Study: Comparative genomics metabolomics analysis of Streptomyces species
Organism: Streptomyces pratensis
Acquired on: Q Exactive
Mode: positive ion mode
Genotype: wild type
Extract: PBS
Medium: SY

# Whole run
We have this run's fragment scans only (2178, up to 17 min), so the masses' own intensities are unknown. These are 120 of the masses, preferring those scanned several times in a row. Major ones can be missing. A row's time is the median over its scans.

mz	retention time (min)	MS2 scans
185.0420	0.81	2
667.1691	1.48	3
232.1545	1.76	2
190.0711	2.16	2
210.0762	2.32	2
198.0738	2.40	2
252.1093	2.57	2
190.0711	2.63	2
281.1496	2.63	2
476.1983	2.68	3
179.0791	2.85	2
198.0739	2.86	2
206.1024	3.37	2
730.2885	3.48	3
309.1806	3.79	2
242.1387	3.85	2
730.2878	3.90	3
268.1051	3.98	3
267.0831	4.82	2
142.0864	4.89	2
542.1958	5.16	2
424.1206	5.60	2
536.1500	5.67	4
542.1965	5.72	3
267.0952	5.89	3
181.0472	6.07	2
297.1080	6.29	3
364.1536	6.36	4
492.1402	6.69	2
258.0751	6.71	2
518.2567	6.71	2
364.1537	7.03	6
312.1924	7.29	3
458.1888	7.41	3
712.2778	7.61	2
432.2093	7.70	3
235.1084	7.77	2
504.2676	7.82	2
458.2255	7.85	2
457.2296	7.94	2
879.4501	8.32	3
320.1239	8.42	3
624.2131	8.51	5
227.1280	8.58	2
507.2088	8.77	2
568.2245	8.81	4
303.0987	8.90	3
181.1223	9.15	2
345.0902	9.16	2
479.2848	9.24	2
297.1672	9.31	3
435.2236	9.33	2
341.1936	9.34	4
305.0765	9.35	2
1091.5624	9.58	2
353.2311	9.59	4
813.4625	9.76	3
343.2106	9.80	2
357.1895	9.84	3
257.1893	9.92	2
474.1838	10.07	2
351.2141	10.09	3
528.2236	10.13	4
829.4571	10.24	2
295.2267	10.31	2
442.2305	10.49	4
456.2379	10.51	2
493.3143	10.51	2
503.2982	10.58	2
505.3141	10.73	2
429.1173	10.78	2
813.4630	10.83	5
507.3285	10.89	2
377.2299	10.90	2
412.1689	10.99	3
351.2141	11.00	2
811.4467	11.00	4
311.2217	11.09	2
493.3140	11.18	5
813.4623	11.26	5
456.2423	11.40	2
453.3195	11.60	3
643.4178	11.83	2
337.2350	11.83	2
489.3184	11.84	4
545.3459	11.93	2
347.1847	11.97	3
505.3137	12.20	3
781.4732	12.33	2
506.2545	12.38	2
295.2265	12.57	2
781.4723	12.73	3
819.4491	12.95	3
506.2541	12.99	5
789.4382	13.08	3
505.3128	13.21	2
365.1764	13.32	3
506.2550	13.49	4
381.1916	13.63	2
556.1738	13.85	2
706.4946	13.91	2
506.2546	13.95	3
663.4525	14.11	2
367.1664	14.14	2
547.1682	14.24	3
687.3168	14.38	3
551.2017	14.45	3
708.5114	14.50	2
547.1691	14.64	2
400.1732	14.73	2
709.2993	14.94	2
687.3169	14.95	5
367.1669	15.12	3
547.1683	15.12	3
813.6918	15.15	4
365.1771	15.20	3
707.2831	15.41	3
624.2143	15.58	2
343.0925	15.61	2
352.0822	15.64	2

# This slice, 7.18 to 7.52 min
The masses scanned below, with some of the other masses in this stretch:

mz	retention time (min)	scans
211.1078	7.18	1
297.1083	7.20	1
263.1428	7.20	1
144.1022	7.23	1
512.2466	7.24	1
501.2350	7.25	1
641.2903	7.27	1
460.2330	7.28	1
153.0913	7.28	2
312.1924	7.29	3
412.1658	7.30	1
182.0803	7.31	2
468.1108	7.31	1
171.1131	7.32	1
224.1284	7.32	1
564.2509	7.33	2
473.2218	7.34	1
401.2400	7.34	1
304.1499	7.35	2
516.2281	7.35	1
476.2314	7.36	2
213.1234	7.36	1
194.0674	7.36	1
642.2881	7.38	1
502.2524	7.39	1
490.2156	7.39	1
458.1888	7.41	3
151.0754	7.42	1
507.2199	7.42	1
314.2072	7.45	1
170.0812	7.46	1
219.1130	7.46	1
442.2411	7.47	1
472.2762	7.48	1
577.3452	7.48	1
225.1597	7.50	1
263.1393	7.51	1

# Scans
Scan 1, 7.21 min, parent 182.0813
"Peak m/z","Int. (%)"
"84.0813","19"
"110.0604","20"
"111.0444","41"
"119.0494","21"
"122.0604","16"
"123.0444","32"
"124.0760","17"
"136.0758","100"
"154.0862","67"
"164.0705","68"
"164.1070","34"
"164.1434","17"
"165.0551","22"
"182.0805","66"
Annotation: Ion C9H12NO3+, likely [M+H]+ of C9H11NO3; structure open. (p = 0.70).
Possible structures for C9H11NO3 [M+H]+ (probability):
Tyrosine, NC(Cc1ccc(O)cc1)C(=O)O 6%
2-[(2-hydroxyphenyl)methylamino]acetic acid, O=C(O)CNCc1ccccc1O 5%
something else 89%
Peak formulas, by exact mass:
182.0805 C9H12NO3+ precursor
165.0551 C9H9O3+ loss of NH3
164.0705 C9H10NO2+ loss of H2O
154.0862 C8H12NO2+ loss of CO
136.0758 C8H10NO+ loss of CH2O2
124.0760 C7H10NO+ loss of C2H2O2
123.0444 C7H7O2+ loss of C2H5NO
122.0604 C7H8NO+ loss of C2H4O2
119.0494 C8H7O+ loss of CH5NO2
111.0444 C6H7O2+ loss of C3H5NO
110.0604 C6H8NO+ loss of C3H4O2
84.0813 C5H10N+ loss of C4H2O3

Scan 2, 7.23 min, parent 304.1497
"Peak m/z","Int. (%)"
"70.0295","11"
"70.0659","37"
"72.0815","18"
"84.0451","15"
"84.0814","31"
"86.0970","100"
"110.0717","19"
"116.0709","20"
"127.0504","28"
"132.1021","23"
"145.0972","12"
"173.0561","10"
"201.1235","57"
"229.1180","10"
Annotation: Ion C12H22N3O6+, likely [M+H]+ of C12H21N3O6; structure open. (p = 0.96).
Possible structures for C12H21N3O6 [M+H]+ (probability):
Gly-Asp-Ile, CCC(C)C(NC(=O)C(CC(=O)O)NC(=O)CN)C(=O)O 11%
something else 89%
Peak formulas, by exact mass:
229.1180 C10H17N2O4+ loss of C2H5NO2
201.1235 C9H17N2O3+ loss of C3H5NO3
173.0561 C6H9N2O4+ loss of C6H13NO2
145.0972 C6H13N2O2+ loss of C6H9NO4
132.1021 C6H14NO2+ loss of C6H8N2O4
127.0504 C5H7N2O2+ loss of C7H15NO4
116.0709 C5H10NO2+ loss of C7H12N2O4
110.0717 C5H8N3+ loss of C7H14O6
86.0970 C5H12N+
84.0814 C5H10N+
84.0451 C4H6NO+
72.0815 C4H10N+
70.0659 C4H8N+
70.0295 C3H4NO+

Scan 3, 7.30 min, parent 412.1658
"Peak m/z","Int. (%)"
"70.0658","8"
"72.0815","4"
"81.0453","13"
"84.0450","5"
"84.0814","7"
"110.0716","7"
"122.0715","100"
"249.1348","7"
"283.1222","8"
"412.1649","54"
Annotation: Ion formula probably C17H26N5O5S+. (p = 0.55).
Possible structures for C17H25N5O5S [M+H]+ (probability):
CC(=O)NC(CSC(CCO)=C(C)N(C=O)Cc1cnc(C)nc1N)C(=O)O (in silico) 14%
something else 86%
Peak formulas, by exact mass:
412.1649 C17H26N5O5S+ precursor
283.1222 C12H19N4O2S+ loss of C5H7NO3
249.1348 C12H17N4O2+ loss of C5H9NO3S
122.0715 C6H8N3+
110.0716 C5H8N3+
84.0814 C5H10N+
84.0450 C4H6NO+
81.0453 C4H5N2+
72.0815 C4H10N+
70.0658 C4H8N+

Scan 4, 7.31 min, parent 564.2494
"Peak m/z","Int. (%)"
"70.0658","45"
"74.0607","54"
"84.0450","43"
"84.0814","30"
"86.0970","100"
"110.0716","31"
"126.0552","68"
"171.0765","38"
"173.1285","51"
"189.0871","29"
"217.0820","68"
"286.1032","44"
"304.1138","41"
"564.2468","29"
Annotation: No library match. No confident formula. Low-mass fragments fit 173.1285 C8H17N2O2+, 171.0765 C7H11N2O3+, 126.0552 C6H8NO2+, 110.0716 C5H8N3+, 86.0970 C5H12N+, 84.0814 C5H10N+, 84.0450 C4H6NO+, 74.0607 C3H8NO+, 70.0658 C4H8N+. Possible markers: 110.0716 (histidine immonium), 86.0970 (leucine or isoleucine immonium), 84.0814 (lysine or pipecolate immonium).

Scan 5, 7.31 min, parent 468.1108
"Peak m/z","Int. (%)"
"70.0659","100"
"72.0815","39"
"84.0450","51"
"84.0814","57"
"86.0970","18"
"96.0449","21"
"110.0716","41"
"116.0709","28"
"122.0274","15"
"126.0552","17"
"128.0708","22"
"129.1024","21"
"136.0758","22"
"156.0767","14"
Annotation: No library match. Tentative formulas, best first: C16H26N3O9S2+, score 0.65. Under C16H26N3O9S2+: peaks explained: 156.0767 C6H10N3O2+, 136.0758 C8H10NO+, 129.1024 C6H13N2O+, 128.0708 C6H10NO2+, 126.0552 C6H8NO2+, 122.0274 C3H8NO2S+, 116.0709 C5H10NO2+, 110.0716 C5H8N3+, 96.0449 C5H6NO+, 86.0970 C5H12N+, 84.0814 C5H10N+, 84.0450 C4H6NO+, 72.0815 C4H10N+, 70.0659 C4H8N+.

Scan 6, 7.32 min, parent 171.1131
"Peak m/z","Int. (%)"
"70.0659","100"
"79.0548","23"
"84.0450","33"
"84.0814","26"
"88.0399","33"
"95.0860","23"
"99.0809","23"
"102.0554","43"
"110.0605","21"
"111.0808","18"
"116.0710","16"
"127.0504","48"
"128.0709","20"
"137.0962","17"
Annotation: The ion is C8H15N2O2+. (p = 0.99).
Peak formulas, by exact mass:
128.0709 C6H10NO2+ loss of C2H5N
127.0504 C5H7N2O2+ loss of C3H8
116.0710 C5H10NO2+ loss of C3H5N
111.0808 C7H11O+ loss of CH4N2O
110.0605 C6H8NO+ loss of C2H7NO
102.0554 C4H8NO2+ loss of C4H7N
99.0809 C6H11O+ loss of C2H4N2O
95.0860 C7H11+ loss of CH4N2O2
88.0399 C3H6NO2+ loss of C5H9N
84.0814 C5H10N+ loss of C3H5NO2
84.0450 C4H6NO+ loss of C4H9NO
79.0548 C6H7+ loss of C2H8N2O2
70.0659 C4H8N+ loss of C4H7NO2

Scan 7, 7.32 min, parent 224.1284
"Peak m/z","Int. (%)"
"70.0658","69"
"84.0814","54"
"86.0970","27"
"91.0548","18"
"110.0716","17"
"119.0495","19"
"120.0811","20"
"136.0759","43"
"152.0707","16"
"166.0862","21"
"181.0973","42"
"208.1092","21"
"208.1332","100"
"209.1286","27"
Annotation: Ion formula probably C12H18NO3+. (p = 0.80).
Peak formulas, by exact mass:
208.1092 C12H16O3+•
166.0862 C9H12NO2+ loss of C3H6O
152.0707 C8H10NO2+ loss of C4H8O
136.0759 C8H10NO+ loss of C4H8O2
120.0811 C8H10N+ loss of C4H8O3
119.0495 C8H7O+ loss of C4H11NO2
91.0548 C7H7+ loss of C5H11NO3
86.0970 C5H12N+ loss of C7H6O3
84.0814 C5H10N+ loss of C7H8O3
70.0658 C4H8N+ loss of C8H10O3

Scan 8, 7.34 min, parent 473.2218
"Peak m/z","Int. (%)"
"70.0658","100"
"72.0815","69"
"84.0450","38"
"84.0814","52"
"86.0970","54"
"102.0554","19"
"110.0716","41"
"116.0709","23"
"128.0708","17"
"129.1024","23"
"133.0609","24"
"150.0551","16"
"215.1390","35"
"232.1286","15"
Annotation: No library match. Tentative formulas, best first: C24H33N4O4S+, score 0.17. Low-mass fragments fit 129.1024 C6H13N2O+, 128.0708 C6H10NO2+, 116.0709 C5H10NO2+, 110.0716 C5H8N3+, 102.0554 C4H8NO2+, 86.0970 C5H12N+, 84.0814 C5H10N+, 84.0450 C4H6NO+, 72.0815 C4H10N+, 70.0658 C4H8N+. Possible markers: 110.0716 (histidine immonium), 86.0970 (leucine or isoleucine immonium), 84.0814 (lysine or pipecolate immonium).

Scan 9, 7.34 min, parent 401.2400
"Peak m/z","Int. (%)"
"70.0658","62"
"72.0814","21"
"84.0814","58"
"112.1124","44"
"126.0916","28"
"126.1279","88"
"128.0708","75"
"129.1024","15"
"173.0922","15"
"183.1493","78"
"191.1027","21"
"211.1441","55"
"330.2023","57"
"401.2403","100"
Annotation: Ion formula probably C18H33N4O6+. (p = 0.78).
Peak formulas, by exact mass:
401.2403 C18H33N4O6+ precursor
330.2023 C15H28N3O5+ loss of C3H5NO
211.1441 C11H19N2O2+ loss of C7H14N2O4
191.1027 C7H15N2O4+
183.1493 C10H19N2O+
173.0922 C7H13N2O3+
129.1024 C6H13N2O+
128.0708 C6H10NO2+
126.1279 C8H16N+
126.0916 C7H12NO+
112.1124 C7H14N+
84.0814 C5H10N+
72.0814 C4H10N+
70.0658 C4H8N+

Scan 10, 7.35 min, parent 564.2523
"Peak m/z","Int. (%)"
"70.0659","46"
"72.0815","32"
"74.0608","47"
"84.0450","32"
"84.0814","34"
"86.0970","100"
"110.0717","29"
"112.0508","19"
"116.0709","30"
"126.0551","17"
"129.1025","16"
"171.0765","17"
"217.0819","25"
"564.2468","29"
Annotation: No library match. No confident formula. Low-mass fragments fit 171.0765 C7H11N2O3+, 129.1025 C6H13N2O+, 126.0551 C6H8NO2+, 116.0709 C5H10NO2+, 112.0508 C4H6N3O+, 110.0717 C5H8N3+, 86.0970 C5H12N+, 84.0814 C5H10N+, 84.0450 C4H6NO+, 74.0608 C3H8NO+. Possible markers: 110.0717 (histidine immonium), 86.0970 (leucine or isoleucine immonium), 84.0814 (lysine or pipecolate immonium).

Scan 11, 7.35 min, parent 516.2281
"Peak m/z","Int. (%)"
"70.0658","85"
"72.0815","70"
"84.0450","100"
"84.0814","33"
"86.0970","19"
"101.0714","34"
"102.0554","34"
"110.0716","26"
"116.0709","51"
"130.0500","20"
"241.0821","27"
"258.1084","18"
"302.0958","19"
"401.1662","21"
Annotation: Ion formula probably C21H34N5O10+. Another ion of the same compound would help confirm this. (p = 0.66).
Peak formulas, by exact mass:
401.1662 C16H25N4O8+ loss of C5H9NO2
302.0958 C6H16N5O9+
258.1084 C10H16N3O5+
241.0821 C10H13N2O5+
130.0500 C5H8NO3+
116.0709 C5H10NO2+
110.0716 C5H8N3+
102.0554 C4H8NO2+
101.0714 C4H9N2O+
86.0970 C5H12N+
84.0814 C5H10N+
84.0450 C4H6NO+
72.0815 C4H10N+
70.0658 C4H8N+

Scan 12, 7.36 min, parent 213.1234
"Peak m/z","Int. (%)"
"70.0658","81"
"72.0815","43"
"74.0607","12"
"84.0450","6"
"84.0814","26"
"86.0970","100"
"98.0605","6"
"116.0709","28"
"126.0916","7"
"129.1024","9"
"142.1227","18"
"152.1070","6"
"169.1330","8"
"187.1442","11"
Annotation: The ion is C10H17N2O3+. (p = 0.98). Class: Carboxylic acids and derivatives.
Peak formulas, by exact mass:
169.1330 C9H17N2O+ loss of CO2
152.1070 C9H14NO+ loss of CH3NO2
142.1227 C8H16NO+ loss of C2HNO2
129.1024 C6H13N2O+ loss of C4H4O2
126.0916 C7H12NO+ loss of C3H5NO2
116.0709 C5H10NO2+ loss of C5H7NO
98.0605 C5H8NO+ loss of C5H9NO2
86.0970 C5H12N+ loss of C5H5NO3
84.0814 C5H10N+ loss of C5H7NO3
84.0450 C4H6NO+ loss of C6H11NO2
74.0607 C3H8NO+ loss of C7H9NO2
72.0815 C4H10N+ loss of C6H7NO3
70.0658 C4H8N+ loss of C6H9NO3

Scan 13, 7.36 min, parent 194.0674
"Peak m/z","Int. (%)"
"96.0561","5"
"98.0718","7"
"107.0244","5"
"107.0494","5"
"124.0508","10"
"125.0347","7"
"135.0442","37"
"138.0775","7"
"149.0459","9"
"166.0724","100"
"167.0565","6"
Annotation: Ion C7H8N5O2+, likely [M+H]+ of C7H7N5O2; structure open. (p = 0.88). Class: Imidazopyrimidines.
Possible structures for C7H7N5O2 [M+H]+ (probability):
Cn1c(NC=O)nc2nc[nH]c2c1=O (in silico) 11%
N-(9-methyl-6-oxo-1H-purin-2-yl)formamide, Cn1cnc2c(=O)[nH]c(NC=O)nc21 6%
CN(C=O)c1nc2nc[nH]c2c(=O)[nH]1 (in silico) 5%
something else 78%
Peak formulas, by exact mass:
167.0565 C6H7N4O2+ loss of HCN
166.0724 C6H8N5O+ loss of CO
149.0459 C6H5N4O+ loss of CH3NO
138.0775 C5H8N5+ loss of C2O2
125.0347 C5H5N2O2+ loss of C2H3N3
124.0508 C5H6N3O+ loss of C2H2N2O
107.0244 C5H3N2O+ loss of C2H5N3O
98.0718 C4H8N3+ loss of C3N2O2
96.0561 C4H6N3+ loss of C3H2N2O2

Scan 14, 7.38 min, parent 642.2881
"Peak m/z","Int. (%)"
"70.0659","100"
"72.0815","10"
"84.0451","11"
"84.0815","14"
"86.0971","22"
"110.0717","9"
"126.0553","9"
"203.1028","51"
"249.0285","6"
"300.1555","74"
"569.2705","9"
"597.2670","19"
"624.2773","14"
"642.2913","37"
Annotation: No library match. No confident formula. Mass differences fit H2O to 624.2773, CH3NO to 597.2670. Low-mass fragments fit 126.0553 C6H8NO2+, 110.0717 C5H8N3+, 86.0971 C5H12N+, 84.0815 C5H10N+, 84.0451 C4H6NO+, 72.0815 C4H10N+. Possible markers: 86.0971 (leucine or isoleucine immonium).

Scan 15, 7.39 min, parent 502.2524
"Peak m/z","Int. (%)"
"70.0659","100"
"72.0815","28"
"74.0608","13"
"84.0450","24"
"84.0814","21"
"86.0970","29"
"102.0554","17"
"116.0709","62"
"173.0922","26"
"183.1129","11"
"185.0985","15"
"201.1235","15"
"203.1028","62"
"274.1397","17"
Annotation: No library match. No confident formula. Low-mass fragments fit 173.0922 C7H13N2O3+, 116.0709 C5H10NO2+, 102.0554 C4H8NO2+, 86.0970 C5H12N+, 84.0814 C5H10N+, 84.0450 C4H6NO+, 74.0608 C3H8NO+. Possible markers: 86.0970 (leucine or isoleucine immonium), 84.0814 (lysine or pipecolate immonium), 84.0450 (glutamate or glutamine fragment).

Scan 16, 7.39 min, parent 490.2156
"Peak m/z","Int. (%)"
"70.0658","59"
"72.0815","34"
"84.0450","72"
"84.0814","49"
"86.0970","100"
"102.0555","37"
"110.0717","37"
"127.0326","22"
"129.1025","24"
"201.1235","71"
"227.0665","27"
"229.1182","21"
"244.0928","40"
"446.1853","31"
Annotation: Ion formula probably C19H32N5O10+. (p = 0.68).
Peak formulas, by exact mass:
244.0928 C9H14N3O5+
229.1182 C10H17N2O4+
227.0665 C9H11N2O5+
201.1235 C9H17N2O3+
129.1025 C6H13N2O+
110.0717 C5H8N3+
102.0555 C4H8NO2+
86.0970 C5H12N+
84.0814 C5H10N+
84.0450 C4H6NO+
72.0815 C4H10N+
70.0658 C4H8N+

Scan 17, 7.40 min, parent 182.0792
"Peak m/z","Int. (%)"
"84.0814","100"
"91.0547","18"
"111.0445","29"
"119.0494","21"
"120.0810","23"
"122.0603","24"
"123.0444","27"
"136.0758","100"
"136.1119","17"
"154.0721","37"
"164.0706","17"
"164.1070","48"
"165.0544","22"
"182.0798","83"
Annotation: Ion formula probably C7H13NNaO3+. This scan alone may not settle the call.

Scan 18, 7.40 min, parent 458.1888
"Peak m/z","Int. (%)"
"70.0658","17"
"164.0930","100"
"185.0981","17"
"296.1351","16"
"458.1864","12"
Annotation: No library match. Tentative formulas, best first: C19H32N5O4S2+, score 0.16. Low-mass fragments fit 164.0930 C7H10N5+, 70.0658 C4H8N+. Possible markers: 70.0658 (proline immonium).

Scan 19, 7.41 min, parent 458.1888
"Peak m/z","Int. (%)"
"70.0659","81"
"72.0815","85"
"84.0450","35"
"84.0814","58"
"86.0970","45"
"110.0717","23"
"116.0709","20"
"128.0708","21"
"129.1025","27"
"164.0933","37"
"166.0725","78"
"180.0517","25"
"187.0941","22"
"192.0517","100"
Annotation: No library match. No confident formula. Low-mass fragments fit 166.0725 C6H8N5O+, 164.0933 C7H10N5+, 129.1025 C6H13N2O+, 128.0708 C6H10NO2+, 116.0709 C5H10NO2+, 110.0717 C5H8N3+, 86.0970 C5H12N+, 84.0814 C5H10N+, 84.0450 C4H6NO+, 72.0815 C4H10N+. Possible markers: 110.0717 (histidine immonium), 86.0970 (leucine or isoleucine immonium), 84.0814 (lysine or pipecolate immonium).

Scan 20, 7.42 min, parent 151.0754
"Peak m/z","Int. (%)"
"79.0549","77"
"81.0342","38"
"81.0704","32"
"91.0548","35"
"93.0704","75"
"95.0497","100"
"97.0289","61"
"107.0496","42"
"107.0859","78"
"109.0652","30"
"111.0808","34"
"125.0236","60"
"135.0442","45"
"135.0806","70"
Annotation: Formula only (level 4): ion C9H11O2+; adduct uncertain.
Peak formulas, by exact mass:
135.0442 C8H7O2+ loss of CH4
109.0652 C7H9O+ loss of C2H2O
107.0859 C8H11+ loss of CO2
107.0496 C7H7O+ loss of C2H4O
97.0289 C5H5O2+ loss of C4H6
95.0497 C6H7O+ loss of C3H4O
93.0704 C7H9+ loss of C2H2O2
91.0548 C7H7+ loss of C2H4O2
81.0704 C6H9+ loss of C3H2O2
81.0342 C5H5O+ loss of C4H6O
79.0549 C6H7+ loss of C3H4O2

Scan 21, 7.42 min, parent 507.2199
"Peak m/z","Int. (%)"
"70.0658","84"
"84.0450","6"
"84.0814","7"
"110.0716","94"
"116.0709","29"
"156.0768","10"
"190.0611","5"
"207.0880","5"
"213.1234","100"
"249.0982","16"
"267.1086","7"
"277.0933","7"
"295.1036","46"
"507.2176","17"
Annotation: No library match. Tentative formulas, best first: C22H31N6O8+, score 0.25. Low-mass fragments fit 156.0768 C6H10N3O2+, 116.0709 C5H10NO2+, 110.0716 C5H8N3+, 84.0814 C5H10N+, 84.0450 C4H6NO+, 70.0658 C4H8N+. Possible markers: 110.0716 (histidine immonium), 70.0658 (proline immonium).

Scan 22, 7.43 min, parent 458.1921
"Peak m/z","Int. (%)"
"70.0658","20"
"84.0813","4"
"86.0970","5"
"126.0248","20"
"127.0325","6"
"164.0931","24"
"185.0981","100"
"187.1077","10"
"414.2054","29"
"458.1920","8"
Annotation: Ion formula probably C23H28N3O7+. The call may need more than this one scan. Much of the strong signal is not assigned to this ion.

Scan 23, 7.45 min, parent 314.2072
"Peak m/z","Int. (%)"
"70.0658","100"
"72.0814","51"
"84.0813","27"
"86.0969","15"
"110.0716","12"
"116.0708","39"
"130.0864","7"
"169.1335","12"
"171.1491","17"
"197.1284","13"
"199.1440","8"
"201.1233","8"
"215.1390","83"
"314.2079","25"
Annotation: Ion C15H28N3O4+, likely [M+H]+ of C15H27N3O4; structure open. (p = 0.96).
Possible structures for C15H27N3O4 [M+H]+ (probability):
Val-Pro-Val, CC(C)C(N)C(=O)N1CCCC1C(=O)NC(C(=O)O)C(C)C 22%
Pro-Val-Val, CC(C)C(NC(=O)C(NC(=O)C1CCCN1)C(C)C)C(=O)O 8%
Val-Val-Pro, CC(C)C(N)C(=O)NC(C(=O)N1CCCC1C(=O)O)C(C)C 6%
something else 64%
Peak formulas, by exact mass:
314.2079 C15H28N3O4+ precursor
215.1390 C10H19N2O3+ loss of C5H9NO
201.1233 C9H17N2O3+ loss of C6H11NO
199.1440 C10H19N2O2+ loss of C5H9NO2
197.1284 C10H17N2O2+ loss of C5H11NO2
171.1491 C9H19N2O+ loss of C6H9NO3
169.1335 C9H17N2O+ loss of C6H11NO3
130.0864 C6H12NO2+ loss of C9H16N2O2
116.0708 C5H10NO2+ loss of C10H18N2O2
110.0716 C5H8N3+
86.0969 C5H12N+
84.0813 C5H10N+
72.0814 C4H10N+
70.0658 C4H8N+

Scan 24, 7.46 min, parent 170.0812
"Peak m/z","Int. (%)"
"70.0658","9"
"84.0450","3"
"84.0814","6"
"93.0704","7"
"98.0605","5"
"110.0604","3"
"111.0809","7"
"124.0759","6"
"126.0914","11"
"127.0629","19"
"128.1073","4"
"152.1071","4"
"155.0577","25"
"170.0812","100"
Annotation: The ion is C8H12NO3+. (p = 0.98).
Peak formulas, by exact mass:
170.0812 C8H12NO3+ precursor
155.0577 C7H9NO3+•
126.0914 C7H12NO+ loss of CO2
124.0759 C7H10NO+ loss of CH2O2
111.0809 C7H11O+ loss of CHNO2
110.0604 C6H8NO+ loss of C2H4O2
98.0605 C5H8NO+ loss of C3H4O2
93.0704 C7H9+ loss of CH3NO3
84.0814 C5H10N+ loss of C3H2O3
84.0450 C4H6NO+ loss of C4H6O2
70.0658 C4H8N+ loss of C4H4O3

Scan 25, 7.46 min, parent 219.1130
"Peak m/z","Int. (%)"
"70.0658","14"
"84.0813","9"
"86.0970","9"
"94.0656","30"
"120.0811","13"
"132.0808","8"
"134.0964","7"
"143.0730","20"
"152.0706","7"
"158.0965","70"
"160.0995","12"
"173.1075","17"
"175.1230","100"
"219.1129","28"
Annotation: The ion is C12H15N2O2+. (p = 0.99).
Peak formulas, by exact mass:
219.1129 C12H15N2O2+ precursor
175.1230 C11H15N2+ loss of CO2
173.1075 C11H13N2+ loss of CH2O2
158.0965 C11H12N+ loss of CH3NO2
152.0706 C8H10NO2+ loss of C4H5N
143.0730 C10H9N+•
134.0964 C9H12N+ loss of C3H3NO2
132.0808 C9H10N+ loss of C3H5NO2
120.0811 C8H10N+ loss of C4H5NO2
94.0656 C6H8N+ loss of C6H7NO2
84.0813 C5H10N+ loss of C7H5NO2
70.0658 C4H8N+ loss of C8H7NO2

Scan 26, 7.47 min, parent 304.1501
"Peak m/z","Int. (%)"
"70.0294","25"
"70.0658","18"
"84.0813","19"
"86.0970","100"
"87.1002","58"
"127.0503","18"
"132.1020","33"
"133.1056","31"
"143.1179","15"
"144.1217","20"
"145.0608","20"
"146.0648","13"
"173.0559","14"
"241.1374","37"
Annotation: Ion C12H22N3O6+, likely [M+H]+ of C12H21N3O6; structure open. (p = 0.92).
Peak formulas, by exact mass:
173.0559 C6H9N2O4+ loss of C6H13NO2
145.0608 C5H9N2O3+ loss of C7H13NO3
143.1179 C7H15N2O+ loss of C5H7NO5
132.1020 C6H14NO2+ loss of C6H8N2O4
127.0503 C5H7N2O2+ loss of C7H15NO4
86.0970 C5H12N+
84.0813 C5H10N+
70.0658 C4H8N+
70.0294 C3H4NO+

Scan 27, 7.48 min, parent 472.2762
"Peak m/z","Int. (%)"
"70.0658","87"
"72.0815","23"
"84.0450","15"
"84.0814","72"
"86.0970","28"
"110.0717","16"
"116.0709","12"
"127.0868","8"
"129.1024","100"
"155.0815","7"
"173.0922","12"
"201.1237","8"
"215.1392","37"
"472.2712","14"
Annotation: Ion C21H38N5O7+, likely [M+H]+ of C21H37N5O7; structure open. (p = 0.93).
Peak formulas, by exact mass:
215.1392 C10H19N2O3+
201.1237 C9H17N2O3+
173.0922 C7H13N2O3+
155.0815 C7H11N2O2+
129.1024 C6H13N2O+
127.0868 C6H11N2O+
116.0709 C5H10NO2+
110.0717 C5H8N3+
86.0970 C5H12N+
84.0814 C5H10N+
84.0450 C4H6NO+
72.0815 C4H10N+
70.0658 C4H8N+

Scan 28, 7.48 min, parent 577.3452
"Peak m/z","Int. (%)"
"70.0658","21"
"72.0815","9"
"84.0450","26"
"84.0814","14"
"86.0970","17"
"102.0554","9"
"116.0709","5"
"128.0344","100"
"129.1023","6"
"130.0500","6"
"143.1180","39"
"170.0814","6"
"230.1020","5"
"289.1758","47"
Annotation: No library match. No confident formula. Low-mass fragments fit 170.0814 C8H12NO3+, 143.1180 C7H15N2O+, 130.0500 C5H8NO3+, 129.1023 C6H13N2O+, 128.0344 C5H6NO3+, 116.0709 C5H10NO2+, 102.0554 C4H8NO2+, 86.0970 C5H12N+, 84.0814 C5H10N+, 84.0450 C4H6NO+, 72.0815 C4H10N+, 70.0658 C4H8N+. Possible markers: 86.0970 (leucine or isoleucine immonium), 84.0450 (glutamate or glutamine fragment), 70.0658 (proline immonium).

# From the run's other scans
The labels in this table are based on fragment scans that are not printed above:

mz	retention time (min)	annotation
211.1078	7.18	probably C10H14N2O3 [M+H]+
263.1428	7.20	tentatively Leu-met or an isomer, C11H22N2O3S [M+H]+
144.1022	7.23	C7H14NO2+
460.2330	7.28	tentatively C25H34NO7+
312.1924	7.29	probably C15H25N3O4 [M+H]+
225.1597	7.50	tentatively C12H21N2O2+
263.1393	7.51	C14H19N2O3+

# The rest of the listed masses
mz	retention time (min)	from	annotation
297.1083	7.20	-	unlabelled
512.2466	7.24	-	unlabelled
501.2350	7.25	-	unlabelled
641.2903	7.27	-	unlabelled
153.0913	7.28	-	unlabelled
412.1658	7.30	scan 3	tentatively C17H26N5O5S+
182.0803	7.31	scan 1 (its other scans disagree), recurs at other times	probably C9H11NO3 [M+H]+ (perhaps background, or a peak's tail)
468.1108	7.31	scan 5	unlabelled
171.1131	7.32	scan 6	C8H15N2O2+
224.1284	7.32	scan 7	tentatively C12H18NO3+
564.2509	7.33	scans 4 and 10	unlabelled
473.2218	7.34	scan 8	unlabelled
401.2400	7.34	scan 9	tentatively C18H33N4O6+
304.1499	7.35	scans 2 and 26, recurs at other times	probably C12H21N3O6 [M+H]+ (perhaps background, or a peak's tail)
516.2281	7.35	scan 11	tentatively C21H34N5O10+
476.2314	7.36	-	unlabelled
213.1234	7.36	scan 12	C10H17N2O3+
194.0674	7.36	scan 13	probably C7H7N5O2 [M+H]+
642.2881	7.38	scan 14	unlabelled
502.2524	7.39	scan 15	unlabelled
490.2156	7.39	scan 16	tentatively C19H32N5O10+
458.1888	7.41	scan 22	tentatively C23H28N3O7+ (the spectrum may be mixed)
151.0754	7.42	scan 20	C9H11O2+
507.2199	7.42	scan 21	unlabelled
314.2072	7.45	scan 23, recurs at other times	probably C15H27N3O4 [M+H]+ (perhaps background, or a peak's tail)
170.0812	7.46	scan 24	C8H12NO3+
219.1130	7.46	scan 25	C12H15N2O2+
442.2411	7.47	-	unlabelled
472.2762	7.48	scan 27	probably C21H37N5O7 [M+H]+
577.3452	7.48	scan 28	unlabelled